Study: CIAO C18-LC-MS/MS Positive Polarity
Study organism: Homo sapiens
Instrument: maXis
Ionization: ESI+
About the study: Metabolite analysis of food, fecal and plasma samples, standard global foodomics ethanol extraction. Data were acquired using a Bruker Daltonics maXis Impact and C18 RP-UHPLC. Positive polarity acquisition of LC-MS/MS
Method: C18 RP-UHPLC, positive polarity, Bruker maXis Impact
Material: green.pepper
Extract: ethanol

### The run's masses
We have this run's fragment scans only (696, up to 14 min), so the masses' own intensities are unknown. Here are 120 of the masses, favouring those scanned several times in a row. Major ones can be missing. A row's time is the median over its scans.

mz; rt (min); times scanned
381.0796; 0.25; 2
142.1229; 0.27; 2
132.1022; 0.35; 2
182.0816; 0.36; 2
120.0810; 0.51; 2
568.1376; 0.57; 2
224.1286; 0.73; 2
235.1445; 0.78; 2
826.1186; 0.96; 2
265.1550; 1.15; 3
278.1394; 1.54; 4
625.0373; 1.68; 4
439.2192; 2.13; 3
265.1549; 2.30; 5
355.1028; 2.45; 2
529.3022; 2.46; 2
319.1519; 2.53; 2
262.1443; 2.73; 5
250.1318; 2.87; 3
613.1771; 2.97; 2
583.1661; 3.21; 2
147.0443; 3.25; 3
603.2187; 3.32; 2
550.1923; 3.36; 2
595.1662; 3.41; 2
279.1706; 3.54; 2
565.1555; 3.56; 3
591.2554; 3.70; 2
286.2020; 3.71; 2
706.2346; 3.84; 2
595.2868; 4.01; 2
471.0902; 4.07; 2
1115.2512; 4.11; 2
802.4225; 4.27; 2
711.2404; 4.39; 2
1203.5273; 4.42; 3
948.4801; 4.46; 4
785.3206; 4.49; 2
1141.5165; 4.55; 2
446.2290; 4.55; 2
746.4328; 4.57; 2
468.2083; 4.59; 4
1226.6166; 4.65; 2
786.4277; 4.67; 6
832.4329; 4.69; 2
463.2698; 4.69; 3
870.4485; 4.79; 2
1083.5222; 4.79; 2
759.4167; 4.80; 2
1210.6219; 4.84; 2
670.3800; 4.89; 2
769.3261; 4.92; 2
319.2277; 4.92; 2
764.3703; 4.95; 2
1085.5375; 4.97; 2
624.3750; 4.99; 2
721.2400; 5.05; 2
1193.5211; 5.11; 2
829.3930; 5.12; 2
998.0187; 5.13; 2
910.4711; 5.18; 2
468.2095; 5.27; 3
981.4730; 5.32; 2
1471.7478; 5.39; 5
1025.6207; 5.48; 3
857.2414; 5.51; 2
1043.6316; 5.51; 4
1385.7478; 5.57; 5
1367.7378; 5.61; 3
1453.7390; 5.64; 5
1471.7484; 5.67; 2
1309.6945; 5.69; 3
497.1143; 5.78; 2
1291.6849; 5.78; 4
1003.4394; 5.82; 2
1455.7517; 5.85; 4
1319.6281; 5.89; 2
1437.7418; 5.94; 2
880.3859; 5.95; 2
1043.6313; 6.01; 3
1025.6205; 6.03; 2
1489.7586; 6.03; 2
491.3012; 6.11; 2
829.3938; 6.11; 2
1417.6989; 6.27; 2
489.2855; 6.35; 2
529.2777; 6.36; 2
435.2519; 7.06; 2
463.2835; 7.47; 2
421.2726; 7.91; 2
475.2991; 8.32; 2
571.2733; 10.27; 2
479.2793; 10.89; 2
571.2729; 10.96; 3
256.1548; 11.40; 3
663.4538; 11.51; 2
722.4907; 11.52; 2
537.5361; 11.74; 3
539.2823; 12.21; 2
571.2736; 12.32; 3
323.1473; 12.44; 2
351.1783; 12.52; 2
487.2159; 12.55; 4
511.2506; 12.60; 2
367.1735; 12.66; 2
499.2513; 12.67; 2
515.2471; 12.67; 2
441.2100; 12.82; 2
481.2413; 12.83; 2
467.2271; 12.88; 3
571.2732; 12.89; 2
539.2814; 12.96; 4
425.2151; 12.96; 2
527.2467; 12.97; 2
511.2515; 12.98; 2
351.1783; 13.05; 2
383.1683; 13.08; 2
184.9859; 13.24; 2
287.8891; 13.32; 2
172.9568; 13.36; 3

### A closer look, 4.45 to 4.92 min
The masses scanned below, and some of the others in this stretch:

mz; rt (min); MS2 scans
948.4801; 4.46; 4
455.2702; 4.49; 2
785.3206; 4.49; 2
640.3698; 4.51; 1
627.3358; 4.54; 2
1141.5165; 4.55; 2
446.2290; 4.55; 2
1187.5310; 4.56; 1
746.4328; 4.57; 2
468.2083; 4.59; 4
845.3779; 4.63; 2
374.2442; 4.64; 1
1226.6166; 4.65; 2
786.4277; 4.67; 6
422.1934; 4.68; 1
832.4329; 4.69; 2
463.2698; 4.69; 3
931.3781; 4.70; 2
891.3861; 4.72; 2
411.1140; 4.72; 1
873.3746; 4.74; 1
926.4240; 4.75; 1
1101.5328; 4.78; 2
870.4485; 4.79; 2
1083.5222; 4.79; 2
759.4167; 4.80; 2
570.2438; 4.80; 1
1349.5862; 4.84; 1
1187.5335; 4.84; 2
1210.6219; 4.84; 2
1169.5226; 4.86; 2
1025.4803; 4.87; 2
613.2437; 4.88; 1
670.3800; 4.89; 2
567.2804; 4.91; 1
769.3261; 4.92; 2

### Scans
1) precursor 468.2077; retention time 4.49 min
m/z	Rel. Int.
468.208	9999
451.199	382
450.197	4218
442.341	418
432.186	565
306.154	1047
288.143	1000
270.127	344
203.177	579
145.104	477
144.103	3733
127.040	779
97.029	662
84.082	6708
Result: Tentative composition C19H34NO12+. (p = 0.60).
Fragment ions:
- 468.208 C19H34NO12+ (precursor)
- 450.197 C19H32NO11+
- 432.186 C19H30NO10+
- 306.154 C13H24NO7+
- 144.103 C7H14NO2+
- 127.040 C6H7O3+
- 97.029 C5H5O2+
- 84.082 C5H10N+

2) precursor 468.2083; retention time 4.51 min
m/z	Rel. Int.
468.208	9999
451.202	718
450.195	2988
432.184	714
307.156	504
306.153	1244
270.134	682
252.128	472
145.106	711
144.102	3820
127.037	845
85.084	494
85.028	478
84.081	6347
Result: Precursor loses C12H20O10 to 144.102. Low-mass fragments fit 144.102 C7H14NO2+, 84.081 C5H10N+. Possible markers: 84.081 (lysine or pipecolate immonium). No formula scored well. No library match.

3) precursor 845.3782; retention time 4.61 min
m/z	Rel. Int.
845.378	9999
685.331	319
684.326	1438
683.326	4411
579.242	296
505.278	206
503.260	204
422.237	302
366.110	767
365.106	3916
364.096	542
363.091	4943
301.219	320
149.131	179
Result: Ion C38H62NaO19+, likely [M+Na]+ of C38H62O19; structure open. (p = 0.93). Class: Prenol lipids.
Fragment ions:
- 845.378 C38H62NaO19+ (precursor)
- 683.326 C32H52NaO14+
- 579.242 C27H40NaO12+
- 505.278 C26H42NaO8+
- 365.106 C12H22NaO11+
- 363.091 C12H20NaO11+

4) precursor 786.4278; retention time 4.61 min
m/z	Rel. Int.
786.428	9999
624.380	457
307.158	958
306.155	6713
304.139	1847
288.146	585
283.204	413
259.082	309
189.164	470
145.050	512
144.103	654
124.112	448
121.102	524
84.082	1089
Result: Low-mass fragments fit 145.050 C6H9O4+, 144.103 C7H14NO2+, 124.112 C8H14N+, 121.102 C9H13+, 84.082 C5H10N+. Possible markers: 84.082 (lysine or pipecolate immonium). No formula scored well. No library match.

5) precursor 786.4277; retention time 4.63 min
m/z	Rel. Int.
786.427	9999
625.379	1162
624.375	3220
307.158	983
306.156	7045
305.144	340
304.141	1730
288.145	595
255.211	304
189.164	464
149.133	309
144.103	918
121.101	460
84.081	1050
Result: Precursor loses C6H10O5 to 624.375. Low-mass fragments fit 144.103 C7H14NO2+, 121.101 C9H13+, 84.081 C5H10N+. No formula scored well. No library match.

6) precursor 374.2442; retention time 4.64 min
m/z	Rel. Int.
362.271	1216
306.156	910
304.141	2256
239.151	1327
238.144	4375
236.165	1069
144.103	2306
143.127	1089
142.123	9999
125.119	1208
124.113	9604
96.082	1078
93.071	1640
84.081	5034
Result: Low-mass fragments fit 142.123 C8H16NO+, 124.113 C8H14N+, 93.071 C7H9+, 84.081 C5H10N+. Possible markers: 84.081 (lysine or pipecolate immonium). Candidate ion formulas, none certain: C21H32N3O3+ 0.46. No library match.

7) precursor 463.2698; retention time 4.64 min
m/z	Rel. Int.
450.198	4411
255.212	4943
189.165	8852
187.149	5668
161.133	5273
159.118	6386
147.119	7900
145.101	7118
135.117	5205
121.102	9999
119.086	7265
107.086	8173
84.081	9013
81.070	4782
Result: Low-mass fragments fit 161.133 C12H17+, 145.101 C11H13+, 135.117 C10H15+, 121.102 C9H13+, 119.086 C9H11+, 107.086 C8H11+, 84.081 C5H10N+, 81.070 C6H9+. Possible markers: 84.081 (lysine or pipecolate immonium). No formula scored well. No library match.

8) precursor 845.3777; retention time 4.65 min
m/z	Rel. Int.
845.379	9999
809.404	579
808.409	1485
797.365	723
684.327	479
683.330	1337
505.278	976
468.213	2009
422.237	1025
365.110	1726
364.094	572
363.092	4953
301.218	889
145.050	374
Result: Tentative composition C38H62NaO19+. (p = 0.68).
Fragment ions:
- 845.379 C38H62NaO19+ (precursor)
- 683.330 C34H51O14+
- 505.278 C26H42NaO8+
- 365.110 C14H21O11+
- 145.050 C6H9O4+

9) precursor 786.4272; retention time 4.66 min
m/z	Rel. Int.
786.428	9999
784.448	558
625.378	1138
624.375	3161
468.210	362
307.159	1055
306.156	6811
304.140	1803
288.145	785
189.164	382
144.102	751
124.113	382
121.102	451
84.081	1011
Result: Precursor loses C6H10O5 to 624.375. Low-mass fragments fit 144.102 C7H14NO2+, 124.113 C8H14N+, 121.102 C9H13+, 84.081 C5H10N+. No formula scored well. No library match.

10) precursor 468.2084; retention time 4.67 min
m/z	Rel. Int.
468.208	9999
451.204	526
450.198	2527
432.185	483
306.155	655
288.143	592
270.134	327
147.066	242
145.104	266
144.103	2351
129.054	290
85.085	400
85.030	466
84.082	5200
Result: Tentative composition C19H34NO12+. (p = 0.60).
Fragment ions:
- 468.208 C19H34NO12+ (precursor)
- 451.204 C19H33NO11+•
- 450.198 C19H32NO11+
- 306.155 C13H24NO7+
- 270.134 C13H20NO5+
- 147.066 C6H11O4+
- 144.103 C7H14NO2+
- 129.054 C6H9O3+
- 84.082 C5H10N+

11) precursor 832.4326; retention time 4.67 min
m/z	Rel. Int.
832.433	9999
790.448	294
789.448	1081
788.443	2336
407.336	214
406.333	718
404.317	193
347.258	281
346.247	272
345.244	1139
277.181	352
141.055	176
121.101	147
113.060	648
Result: Precursor loses CO2 to 788.443. Low-mass fragments fit 141.055 C7H9O3+, 113.060 C6H9O2+. No formula scored well. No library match.

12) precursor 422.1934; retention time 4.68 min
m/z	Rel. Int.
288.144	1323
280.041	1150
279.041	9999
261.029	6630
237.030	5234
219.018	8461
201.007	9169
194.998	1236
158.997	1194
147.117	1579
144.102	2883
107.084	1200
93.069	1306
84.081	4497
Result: Low-mass fragments fit 147.117 C11H15+, 84.081 C5H10N+. Possible markers: 84.081 (lysine or pipecolate immonium). No formula scored well. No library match.

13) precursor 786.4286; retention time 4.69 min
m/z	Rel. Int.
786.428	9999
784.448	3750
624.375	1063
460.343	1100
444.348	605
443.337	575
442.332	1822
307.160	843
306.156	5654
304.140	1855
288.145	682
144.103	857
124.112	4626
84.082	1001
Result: Precursor loses C6H10O5 to 624.375. Low-mass fragments fit 144.103 C7H14NO2+, 124.112 C8H14N+, 84.082 C5H10N+. Possible markers: 84.082 (lysine or pipecolate immonium). No formula scored well. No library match.

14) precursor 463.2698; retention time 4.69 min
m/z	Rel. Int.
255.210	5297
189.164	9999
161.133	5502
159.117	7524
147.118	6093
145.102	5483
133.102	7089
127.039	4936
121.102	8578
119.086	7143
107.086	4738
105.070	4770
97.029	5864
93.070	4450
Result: Low-mass fragments fit 161.133 C12H17+, 159.117 C12H15+, 147.118 C11H15+, 133.102 C10H13+, 127.039 C6H7O3+, 121.102 C9H13+, 119.086 C9H11+, 107.086 C8H11+, 105.070 C8H9+, 97.029 C5H5O2+, 93.070 C7H9+. No formula scored well. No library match.

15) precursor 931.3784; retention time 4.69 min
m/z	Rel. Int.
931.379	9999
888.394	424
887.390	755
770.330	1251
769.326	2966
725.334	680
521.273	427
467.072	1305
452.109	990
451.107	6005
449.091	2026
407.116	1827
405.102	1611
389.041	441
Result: Tentative composition C41H64NaO22+. (p = 0.69).
Fragment ions:
- 931.379 C41H64NaO22+ (precursor)
- 887.390 C40H64NaO20+
- 769.326 C35H54NaO17+
- 725.334 C34H54NaO15+
- 521.273 C26H42NaO9+
- 451.107 C15H24NaO14+
- 449.091 C15H22NaO14+
- 407.116 C14H24NaO12+
- 405.102 C14H22NaO12+

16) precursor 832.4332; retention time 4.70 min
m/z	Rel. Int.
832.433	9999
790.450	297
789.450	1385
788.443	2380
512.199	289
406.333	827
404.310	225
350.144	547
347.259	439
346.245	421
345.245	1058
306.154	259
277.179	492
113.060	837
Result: Precursor loses CO2 to 788.443. Low-mass fragments fit 113.060 C6H9O2+. No formula scored well. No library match.

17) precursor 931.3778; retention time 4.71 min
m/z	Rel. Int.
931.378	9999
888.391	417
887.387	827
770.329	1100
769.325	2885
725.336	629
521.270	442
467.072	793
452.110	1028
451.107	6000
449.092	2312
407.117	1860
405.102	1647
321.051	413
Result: Tentative composition C41H64NaO22+. (p = 0.69).
Fragment ions:
- 931.378 C41H64NaO22+ (precursor)
- 887.387 C40H64NaO20+
- 769.325 C35H54NaO17+
- 725.336 C34H54NaO15+
- 451.107 C15H24NaO14+
- 407.117 C14H24NaO12+
- 405.102 C14H22NaO12+

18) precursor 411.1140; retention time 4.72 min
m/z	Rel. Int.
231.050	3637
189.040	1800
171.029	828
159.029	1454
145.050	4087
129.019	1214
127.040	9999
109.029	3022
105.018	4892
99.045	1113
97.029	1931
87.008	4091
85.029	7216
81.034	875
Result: Tentative composition C15H23O13+. (p = 0.80).
Chance of each structure for C15H24O14 [M+H-H2O]+:
- O=C(O)CC(=O)OCC1OC(OC2C(CO)OC(O)C(O)C2O)C(O)C(O)C1O (in silico) 11%
- O=C(O)CC(=O)OCC1OC(OCC2OC(O)C(O)C(O)C2O)C(O)C(O)C1O (in silico) 6%
- not listed 83%
Fragment ions:
- 231.050 C9H11O7+
- 189.040 C7H9O6+
- 171.029 C7H7O5+
- 159.029 C6H7O5+
- 145.050 C6H9O4+
- 129.019 C5H5O4+
- 127.040 C6H7O3+
- 109.029 C6H5O2+
- 105.018 C3H5O4+
- 97.029 C5H5O2+
- 87.008 C3H3O3+
- 85.029 C4H5O2+
- 81.034 C5H5O+

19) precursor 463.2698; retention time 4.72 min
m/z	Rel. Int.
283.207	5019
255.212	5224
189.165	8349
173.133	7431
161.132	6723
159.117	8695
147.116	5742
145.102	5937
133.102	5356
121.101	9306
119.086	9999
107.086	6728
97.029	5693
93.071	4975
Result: Tentative composition C26H39O7+. (p = 0.50).
Fragment ions:
- 283.207 C20H27O+
- 255.212 C19H27+
- 189.165 C14H21+
- 173.133 C13H17+
- 161.132 C12H17+
- 159.117 C12H15+
- 147.116 C11H15+
- 145.102 C11H13+
- 133.102 C10H13+
- 121.101 C9H13+
- 119.086 C9H11+
- 107.086 C8H11+
- 97.029 C5H5O2+
- 93.071 C7H9+

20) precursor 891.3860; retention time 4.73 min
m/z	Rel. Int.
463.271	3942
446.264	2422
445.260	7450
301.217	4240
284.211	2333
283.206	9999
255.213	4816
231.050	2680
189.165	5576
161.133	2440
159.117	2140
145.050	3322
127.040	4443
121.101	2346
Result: [M+H]+ of C41H62O21; a weak lead is C=C1CC23CCC4C(C)(C(=O)OC5OC(COC(=O)CC(=O)O)C(O)C(O)C5O)CCCC4(C)C2CCC1(OC1OC(CO)C(O)C(O)C1OC1OC(CO)C(O)C(O)C1O)C3 or something close to it. (p = 0.52). Class: Prenol lipids.
Chance of each structure for C41H62O21 [M+H]+:
- C=C1CC23CCC4C(C)(C(=O)OC5OC(COC(=O)CC(=O)O)C(O)C(O)C5O)CCCC4(C)C2CCC1(OC1OC(CO)C(O)C(O)C1OC1OC(CO)C(O)C(O)C1O)C3 18%
- C=C1CC23CCC4C(C)(C(=O)OC5OC(CO)C(O)C(O)C5O)CCCC4(C)C2CCC1(OC1OC(CO)C(O)C(O)C1OC1OC(COC(=O)CC(=O)O)C(O)C(O)C1O)C3 8%
- not listed 74%
Fragment ions:
- 463.271 C26H39O7+
- 445.260 C26H37O6+
- 301.217 C20H29O2+
- 283.206 C20H27O+
- 231.050 C9H11O7+
- 189.165 C14H21+
- 161.133 C12H17+
- 159.117 C12H15+
- 145.050 C6H9O4+
- 127.040 C6H7O3+
- 121.101 C9H13+

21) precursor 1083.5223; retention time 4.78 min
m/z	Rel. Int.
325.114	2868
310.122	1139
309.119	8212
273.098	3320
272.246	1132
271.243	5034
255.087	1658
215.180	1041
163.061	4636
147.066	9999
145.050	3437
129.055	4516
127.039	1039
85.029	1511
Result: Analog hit: Capsianoside ii | C=CC(C)(CCC=C(C)CCC=C(C)CCC=C(C)COC1OC(C)C(O)C(OC2OC(COC3OC(C)C(O)C(O)C3O)C(O)C(O)C2O)C1O)OC1OC(CO)C(O)C(O)C1OC1OC(CO)C(O)C(O)C1O | [M+H-H2O]+ | delta +15.9949 | +O. 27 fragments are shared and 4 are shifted. That gives C50H83O25+. Treat the relationship as a lead only.
Fragment ions:
- 325.114 C12H21O10+
- 309.119 C12H21O9+
- 273.098 C12H17O7+
- 271.243 C20H31+
- 255.087 C12H15O6+
- 215.180 C16H23+
- 163.061 C6H11O5+
- 147.066 C6H11O4+
- 145.050 C6H9O4+
- 129.055 C6H9O3+
- 127.039 C6H7O3+
- 85.029 C4H5O2+

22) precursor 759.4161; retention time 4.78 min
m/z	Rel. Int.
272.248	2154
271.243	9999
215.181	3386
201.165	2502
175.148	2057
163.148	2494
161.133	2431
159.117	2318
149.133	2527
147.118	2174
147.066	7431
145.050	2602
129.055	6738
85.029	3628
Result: Ion C38H63O15+, likely [M+H]+ of C38H62O15; structure open. (p = 0.85). Class: Prenol lipids.
Fragment ions:
- 271.243 C20H31+
- 215.181 C16H23+
- 201.165 C15H21+
- 175.148 C13H19+
- 163.148 C12H19+
- 161.133 C12H17+
- 159.117 C12H15+
- 149.133 C11H17+
- 147.118 C11H15+
- 147.066 C6H11O4+
- 145.050 C6H9O4+
- 129.055 C6H9O3+
- 85.029 C4H5O2+

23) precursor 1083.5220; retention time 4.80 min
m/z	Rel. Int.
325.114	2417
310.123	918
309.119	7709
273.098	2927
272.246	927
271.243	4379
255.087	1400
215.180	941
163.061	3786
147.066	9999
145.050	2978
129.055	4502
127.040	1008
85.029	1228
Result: Level 3: related to the [M+H-H2O]+ ion of Capsianoside ii, C=CC(C)(CCC=C(C)CCC=C(C)CCC=C(C)COC1OC(C)C(O)C(OC2OC(COC3OC(C)C(O)C(O)C3O)C(O)C(O)C2O)C1O)OC1OC(CO)C(O)C(O)C1OC1OC(CO)C(O)C(O)C1O, with +O (+15.9949 Da). 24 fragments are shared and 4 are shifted. That gives C50H83O25+. The scaffold is a hypothesis.
Fragment ions:
- 325.114 C12H21O10+
- 309.119 C12H21O9+
- 273.098 C12H17O7+
- 271.243 C20H31+
- 255.087 C12H15O6+
- 215.180 C16H23+
- 163.061 C6H11O5+
- 147.066 C6H11O4+
- 145.050 C6H9O4+
- 129.055 C6H9O3+
- 127.040 C6H7O3+
- 85.029 C4H5O2+

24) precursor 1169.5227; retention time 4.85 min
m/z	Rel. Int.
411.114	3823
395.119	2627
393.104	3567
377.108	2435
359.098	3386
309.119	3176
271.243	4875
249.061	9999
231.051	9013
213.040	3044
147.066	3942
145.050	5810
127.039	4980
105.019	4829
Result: The ion is C51H86NaO28+. This ion alone may not settle the call. (p = 0.95).
Fragment ions:
- 395.119 C15H23O12+
- 393.104 C15H21O12+
- 377.108 C15H21O11+
- 359.098 C15H19O10+
- 309.119 C12H21O9+
- 271.243 C20H31+
- 249.061 C9H13O8+
- 231.051 C9H11O7+
- 213.040 C9H9O6+
- 147.066 C6H11O4+
- 145.050 C6H9O4+
- 127.039 C6H7O3+
- 105.019 C3H5O4+

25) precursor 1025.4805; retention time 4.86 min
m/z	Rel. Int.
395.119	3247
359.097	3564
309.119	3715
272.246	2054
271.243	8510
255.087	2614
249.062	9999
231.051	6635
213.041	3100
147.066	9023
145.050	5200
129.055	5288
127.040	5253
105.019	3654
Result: The ion is C47H77O24+. (p = 0.99). Class: Prenol lipids.
Fragment ions:
- 395.119 C15H23O12+
- 359.097 C15H19O10+
- 309.119 C12H21O9+
- 271.243 C20H31+
- 255.087 C12H15O6+
- 249.062 C9H13O8+
- 231.051 C9H11O7+
- 213.041 C9H9O6+
- 147.066 C6H11O4+
- 145.050 C6H9O4+
- 129.055 C6H9O3+
- 127.040 C6H7O3+
- 105.019 C3H5O4+

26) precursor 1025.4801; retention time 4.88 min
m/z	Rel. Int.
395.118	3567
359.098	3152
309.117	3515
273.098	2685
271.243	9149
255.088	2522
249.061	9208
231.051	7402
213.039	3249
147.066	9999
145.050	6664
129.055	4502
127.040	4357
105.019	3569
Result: The ion is C47H77O24+. (p = 0.99).
Fragment ions:
- 395.118 C15H23O12+
- 359.098 C15H19O10+
- 273.098 C12H17O7+
- 271.243 C20H31+
- 255.088 C12H15O6+
- 249.061 C9H13O8+
- 231.051 C9H11O7+
- 213.039 C9H9O6+
- 147.066 C6H11O4+
- 145.050 C6H9O4+
- 129.055 C6H9O3+
- 127.040 C6H7O3+
- 105.019 C3H5O4+

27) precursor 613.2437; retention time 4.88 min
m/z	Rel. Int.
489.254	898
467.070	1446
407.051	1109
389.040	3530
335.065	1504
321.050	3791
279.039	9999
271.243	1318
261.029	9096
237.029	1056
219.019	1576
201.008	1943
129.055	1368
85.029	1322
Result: Low-mass fragments fit 129.055 C6H9O3+. No formula scored well. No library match.

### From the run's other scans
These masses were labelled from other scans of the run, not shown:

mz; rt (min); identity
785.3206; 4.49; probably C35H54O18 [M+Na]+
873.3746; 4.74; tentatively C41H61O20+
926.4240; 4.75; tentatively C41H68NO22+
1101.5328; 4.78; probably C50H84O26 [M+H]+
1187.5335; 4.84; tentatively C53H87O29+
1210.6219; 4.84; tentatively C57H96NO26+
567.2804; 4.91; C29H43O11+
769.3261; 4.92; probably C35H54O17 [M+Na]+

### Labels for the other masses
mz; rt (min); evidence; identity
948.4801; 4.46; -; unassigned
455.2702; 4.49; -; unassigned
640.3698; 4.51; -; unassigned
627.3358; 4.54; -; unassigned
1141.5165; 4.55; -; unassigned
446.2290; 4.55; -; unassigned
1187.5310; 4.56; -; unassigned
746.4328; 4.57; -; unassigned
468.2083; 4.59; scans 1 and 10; tentatively C19H34NO12+
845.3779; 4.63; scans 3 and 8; probably C38H62O19 [M+Na]+
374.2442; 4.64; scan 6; unassigned
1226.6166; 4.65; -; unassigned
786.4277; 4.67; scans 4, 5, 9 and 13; unassigned
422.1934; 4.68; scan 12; unassigned
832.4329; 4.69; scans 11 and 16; unassigned
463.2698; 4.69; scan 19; tentatively C26H39O7+
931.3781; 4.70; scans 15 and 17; tentatively C41H64NaO22+
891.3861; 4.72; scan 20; tentatively C=C1CC23CCC4C(C)(C(=O)OC5OC(COC(=O)CC(=O)O)C(O)C(O)C5O)CCCC4(C)C2CCC1(OC1OC(CO)C(O)C(O)C1OC1OC(CO)C(O)C(O)C1O)C3 or an isomer, C41H62O21 [M+H]+
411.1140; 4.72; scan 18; tentatively C15H23O13+
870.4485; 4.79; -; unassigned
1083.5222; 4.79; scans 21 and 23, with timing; probably [M+H-H2O]+ of the molecule that gives 1101.5328 (C50H84O26)
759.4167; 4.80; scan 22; probably C38H62O15 [M+H]+
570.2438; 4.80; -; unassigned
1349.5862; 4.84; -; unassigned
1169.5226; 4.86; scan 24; probably C51H86NaO28+
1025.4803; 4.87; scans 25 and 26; C47H77O24+
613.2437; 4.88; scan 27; unassigned
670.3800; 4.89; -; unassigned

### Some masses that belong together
- At 4.78 min, 2 masses probably come from one molecule, C50H84O26: 1101.5328 [M+H]+ and 1083.5222 [M+H-H2O]+.